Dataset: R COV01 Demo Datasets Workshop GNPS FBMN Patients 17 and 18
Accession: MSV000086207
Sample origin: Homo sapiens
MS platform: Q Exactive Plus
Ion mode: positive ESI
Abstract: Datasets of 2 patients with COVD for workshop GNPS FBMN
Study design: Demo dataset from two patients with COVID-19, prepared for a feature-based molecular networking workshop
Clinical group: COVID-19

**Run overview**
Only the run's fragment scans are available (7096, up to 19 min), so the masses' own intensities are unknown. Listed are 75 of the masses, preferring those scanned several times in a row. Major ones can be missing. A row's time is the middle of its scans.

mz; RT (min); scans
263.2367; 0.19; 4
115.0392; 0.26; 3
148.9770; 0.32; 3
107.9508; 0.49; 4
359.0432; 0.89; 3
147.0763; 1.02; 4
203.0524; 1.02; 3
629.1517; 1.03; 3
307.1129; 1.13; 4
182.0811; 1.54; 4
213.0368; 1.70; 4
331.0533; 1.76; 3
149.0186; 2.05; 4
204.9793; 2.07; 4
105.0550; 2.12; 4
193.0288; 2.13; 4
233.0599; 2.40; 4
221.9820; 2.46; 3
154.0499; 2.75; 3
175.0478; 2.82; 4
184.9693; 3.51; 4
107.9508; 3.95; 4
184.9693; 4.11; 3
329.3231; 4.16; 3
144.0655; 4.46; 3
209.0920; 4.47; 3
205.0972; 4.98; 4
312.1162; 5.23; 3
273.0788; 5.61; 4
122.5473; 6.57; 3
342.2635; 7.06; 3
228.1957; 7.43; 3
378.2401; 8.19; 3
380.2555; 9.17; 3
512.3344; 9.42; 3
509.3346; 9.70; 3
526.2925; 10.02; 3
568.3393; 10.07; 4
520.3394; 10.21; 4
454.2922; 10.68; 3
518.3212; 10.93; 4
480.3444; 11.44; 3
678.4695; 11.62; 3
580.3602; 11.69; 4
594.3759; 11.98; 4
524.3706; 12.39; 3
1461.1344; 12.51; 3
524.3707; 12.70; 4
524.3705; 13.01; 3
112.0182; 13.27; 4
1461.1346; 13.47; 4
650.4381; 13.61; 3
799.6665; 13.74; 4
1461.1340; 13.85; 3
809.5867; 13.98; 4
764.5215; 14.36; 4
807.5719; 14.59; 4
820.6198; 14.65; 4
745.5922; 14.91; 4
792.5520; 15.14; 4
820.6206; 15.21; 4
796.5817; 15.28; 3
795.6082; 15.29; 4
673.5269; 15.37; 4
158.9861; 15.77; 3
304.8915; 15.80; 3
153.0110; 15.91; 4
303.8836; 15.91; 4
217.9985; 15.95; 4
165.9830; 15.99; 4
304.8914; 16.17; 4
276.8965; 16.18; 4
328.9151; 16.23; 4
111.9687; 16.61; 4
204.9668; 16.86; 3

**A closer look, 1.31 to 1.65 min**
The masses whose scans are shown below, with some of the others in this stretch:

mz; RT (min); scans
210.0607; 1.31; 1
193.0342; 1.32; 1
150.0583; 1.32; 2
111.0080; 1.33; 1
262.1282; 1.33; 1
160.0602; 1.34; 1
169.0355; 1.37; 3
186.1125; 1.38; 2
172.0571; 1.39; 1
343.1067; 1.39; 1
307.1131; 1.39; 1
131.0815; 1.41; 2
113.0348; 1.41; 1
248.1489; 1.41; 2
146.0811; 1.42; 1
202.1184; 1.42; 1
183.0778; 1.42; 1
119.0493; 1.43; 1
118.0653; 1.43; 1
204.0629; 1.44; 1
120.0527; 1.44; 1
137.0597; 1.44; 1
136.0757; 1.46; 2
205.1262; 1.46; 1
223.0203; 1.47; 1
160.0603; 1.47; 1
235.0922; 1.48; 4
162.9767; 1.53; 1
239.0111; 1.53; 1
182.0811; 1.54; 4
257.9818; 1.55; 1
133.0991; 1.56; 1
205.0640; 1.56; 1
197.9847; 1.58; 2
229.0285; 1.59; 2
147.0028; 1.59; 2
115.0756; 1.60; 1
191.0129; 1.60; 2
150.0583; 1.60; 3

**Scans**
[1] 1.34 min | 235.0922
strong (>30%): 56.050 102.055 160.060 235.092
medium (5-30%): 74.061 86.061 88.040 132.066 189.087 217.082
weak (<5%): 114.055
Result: Fragment formulas: 160.060 C6H10NO4+, 102.055 C4H8NO2+, 56.050 C3H6N+. [M+H]+ of C8H14N2O6; best candidate, uncertain: Ethylenediaminetriacetic acid, O=C(O)CNCCN(CC(=O)O)CC(=O)O.
Chance of each structure for C8H14N2O6 [M+H]+: Ethylenediaminetriacetic acid, O=C(O)CNCCN(CC(=O)O)CC(=O)O 0.62; not listed 0.38

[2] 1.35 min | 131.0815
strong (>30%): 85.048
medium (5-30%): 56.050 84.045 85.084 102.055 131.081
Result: Assigned ions: 102.055 C4H8NO2+, 84.045 C4H6NO+, 56.050 C3H6N+. Ion formula C5H11N2O2+; adduct and structure open. Much of the strong signal is not assigned to this ion.

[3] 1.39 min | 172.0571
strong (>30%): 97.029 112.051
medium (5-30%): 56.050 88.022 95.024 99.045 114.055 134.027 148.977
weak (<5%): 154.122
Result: Low-mass fragments fit 99.045 C5H7O2+, 97.029 C5H5O2+.

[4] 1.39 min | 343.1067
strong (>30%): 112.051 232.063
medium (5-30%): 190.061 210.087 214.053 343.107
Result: Fragments: 210.087 C9H12N3O3+, 112.051 C4H6N3O+. C13H19N4O5S+; most likely C13H18N4O5S as [M+H]+. No structure assigned.
Chance of each structure for C13H18N4O5S [M+H]+: Nc1ccn(C2OC(CSCCC(N)C(=O)O)=CC2O)c(=O)n1 0.44; not listed 0.56

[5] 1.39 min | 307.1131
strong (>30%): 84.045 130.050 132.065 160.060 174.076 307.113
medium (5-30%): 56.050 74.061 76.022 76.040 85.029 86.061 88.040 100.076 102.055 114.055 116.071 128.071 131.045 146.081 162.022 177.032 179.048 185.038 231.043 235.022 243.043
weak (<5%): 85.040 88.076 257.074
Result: Fragment formulas: 174.076 C7H12NO4+, 160.060 C6H10NO4+, 146.081 C6H12NO3+, 132.065 C5H10NO3+, 130.050 C5H8NO3+, 84.045 C4H6NO+. C11H19N2O8+; most likely C11H18N2O8 as [M+H]+. No structure assigned.
Chance of each structure for C11H18N2O8 [M+H]+: CC(CN(CC(=O)O)CC(=O)O)N(CC(=O)O)CC(=O)O 0.20; CC(C(=O)O)N(CCN(CC(=O)O)CC(=O)O)CC(=O)O 0.04; not listed 0.76

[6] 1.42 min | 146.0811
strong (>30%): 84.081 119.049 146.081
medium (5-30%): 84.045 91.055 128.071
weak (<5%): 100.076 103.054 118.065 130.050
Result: Fragment formulas: 128.071 C6H10NO2+, 84.081 C5H10N+, 84.045 C4H6NO+. C6H12NO3+; most likely C6H11NO3 as [M+H]+. No structure assigned.

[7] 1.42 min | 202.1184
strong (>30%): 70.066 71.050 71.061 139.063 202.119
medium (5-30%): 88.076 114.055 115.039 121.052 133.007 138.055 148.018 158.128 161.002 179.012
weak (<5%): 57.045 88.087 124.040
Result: Assigned product ions: 138.055 C7H8NO2+, 115.039 C5H7O3+, 88.076 C4H10NO+, 71.061 C3H7N2+, 71.050 C4H7O+, 70.066 C4H8N+. Tentatively 2-Oxo-5-(3,3-dimethylguanidine-1-yl)pentanoic acid, CN(C)C(N)=NCCCC(=O)C(=O)O or a related isomer (C8H15N3O3, [M+H]+).
Chance of each structure for C8H15N3O3 [M+H]+: 2-Oxo-5-(3,3-dimethylguanidine-1-yl)pentanoic acid, CN(C)C(N)=NCCCC(=O)C(=O)O 0.43; 5-(3,3'-dimethylguanidino)-2-oxopentanoate, CN=C(NC)NCCCC(=O)C(=O)O 0.30; not listed 0.27

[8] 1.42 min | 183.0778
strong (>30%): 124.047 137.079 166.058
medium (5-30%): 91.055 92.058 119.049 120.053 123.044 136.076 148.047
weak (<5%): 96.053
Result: Low-mass fragments fit 136.076 C8H10NO+, 123.044 C7H7O2+, 91.055 C7H7+.

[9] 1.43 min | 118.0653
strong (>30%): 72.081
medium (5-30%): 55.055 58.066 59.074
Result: Ion formula C8H8N+; adduct and structure open.

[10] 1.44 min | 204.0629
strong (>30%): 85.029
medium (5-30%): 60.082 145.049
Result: Tentative composition C9H11NNaO3+. Another ion of the same compound would help confirm this.

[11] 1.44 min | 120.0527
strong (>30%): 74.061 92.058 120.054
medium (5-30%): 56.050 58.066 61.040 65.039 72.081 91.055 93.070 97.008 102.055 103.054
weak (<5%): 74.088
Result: Tentative composition C8H7O+. The selected precursor is its M+1 isotope peak.

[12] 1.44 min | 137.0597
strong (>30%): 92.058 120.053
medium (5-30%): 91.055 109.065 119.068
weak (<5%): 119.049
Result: Assigned ions: 119.049 C8H7O+, 109.065 C7H9O+, 91.055 C7H7+. C8H9O2+; most likely C8H8O2 as [M+H]+. No structure assigned. Much of the strong signal is not assigned to this ion.

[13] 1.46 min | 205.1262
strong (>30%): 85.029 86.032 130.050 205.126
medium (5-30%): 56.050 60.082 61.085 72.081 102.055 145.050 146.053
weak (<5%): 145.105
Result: Ion formula C9H18NO4+; adduct and structure open. The selected precursor is its M+1 isotope peak.

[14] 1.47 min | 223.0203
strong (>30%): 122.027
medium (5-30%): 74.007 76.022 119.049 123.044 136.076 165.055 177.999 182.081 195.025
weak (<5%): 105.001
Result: Ion formula C6H11N2O3S2+; adduct and structure open.

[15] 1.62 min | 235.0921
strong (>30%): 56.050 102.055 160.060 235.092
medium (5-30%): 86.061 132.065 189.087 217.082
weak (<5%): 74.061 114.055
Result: [M+H]+ of C8H14N2O6; best candidate, uncertain: Ethylenediaminetriacetic acid, O=C(O)CNCCN(CC(=O)O)CC(=O)O. Likely class: Carboxylic acids and derivatives.
Chance of each structure for C8H14N2O6 [M+H]+: Ethylenediaminetriacetic acid, O=C(O)CNCCN(CC(=O)O)CC(=O)O 0.62; not listed 0.38

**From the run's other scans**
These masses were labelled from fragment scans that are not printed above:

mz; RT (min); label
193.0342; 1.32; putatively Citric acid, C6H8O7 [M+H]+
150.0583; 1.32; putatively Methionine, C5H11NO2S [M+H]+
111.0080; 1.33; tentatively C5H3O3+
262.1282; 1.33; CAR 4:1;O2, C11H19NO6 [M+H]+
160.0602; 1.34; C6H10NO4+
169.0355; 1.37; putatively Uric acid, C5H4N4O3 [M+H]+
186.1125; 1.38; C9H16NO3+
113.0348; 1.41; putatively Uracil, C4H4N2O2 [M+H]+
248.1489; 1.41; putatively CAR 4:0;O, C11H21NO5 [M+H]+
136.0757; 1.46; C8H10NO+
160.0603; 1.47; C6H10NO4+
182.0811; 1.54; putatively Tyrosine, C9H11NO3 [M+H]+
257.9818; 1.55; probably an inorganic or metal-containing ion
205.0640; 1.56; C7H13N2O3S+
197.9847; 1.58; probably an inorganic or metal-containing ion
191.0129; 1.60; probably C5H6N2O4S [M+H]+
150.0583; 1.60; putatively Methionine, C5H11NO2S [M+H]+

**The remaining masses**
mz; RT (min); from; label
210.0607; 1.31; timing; probably [M+NH4]+ of the molecule that gives 193.0342 (putatively Citric acid)
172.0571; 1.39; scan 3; no label
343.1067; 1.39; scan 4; probably C13H18N4O5S [M+H]+
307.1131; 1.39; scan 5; probably C11H18N2O8 [M+H]+
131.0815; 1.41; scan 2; probably C5H11N2O2+ (the spectrum may be mixed)
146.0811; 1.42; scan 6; probably C6H11NO3 [M+H]+
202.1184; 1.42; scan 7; tentatively 2-Oxo-5-(3,3-dimethylguanidine-1-yl)pentanoic acid or an isomer, C8H15N3O3 [M+H]+
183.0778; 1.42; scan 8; no label
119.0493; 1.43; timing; probably [M+H-H2O]+ of the molecule that gives 137.0597 (C8H8O2)
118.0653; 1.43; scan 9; probably C8H8N+
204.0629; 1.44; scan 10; tentatively C9H11NNaO3+
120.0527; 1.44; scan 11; perhaps an isotope peak of C8H7O+
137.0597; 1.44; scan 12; probably C8H8O2 [M+H]+ (the spectrum may be mixed)
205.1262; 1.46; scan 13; perhaps an isotope peak of C9H18NO4+
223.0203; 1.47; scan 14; C6H11N2O3S2+
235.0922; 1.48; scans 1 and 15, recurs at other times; tentatively Ethylenediaminetriacetic acid, C8H14N2O6 [M+H]+ (perhaps background, or a peak's tail)
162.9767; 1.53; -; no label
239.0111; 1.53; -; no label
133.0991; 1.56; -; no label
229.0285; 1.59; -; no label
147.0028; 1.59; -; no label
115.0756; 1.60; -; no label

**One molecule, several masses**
- At 1.32 min, 2 masses probably come from one molecule, putatively Citric acid (C6H8O7): 193.0342 [M+H]+ and 210.0607 [M+NH4]+.
- At 1.44 min, 2 masses probably come from one molecule, C8H8O2: 137.0597 [M+H]+ and 119.0493 [M+H-H2O]+.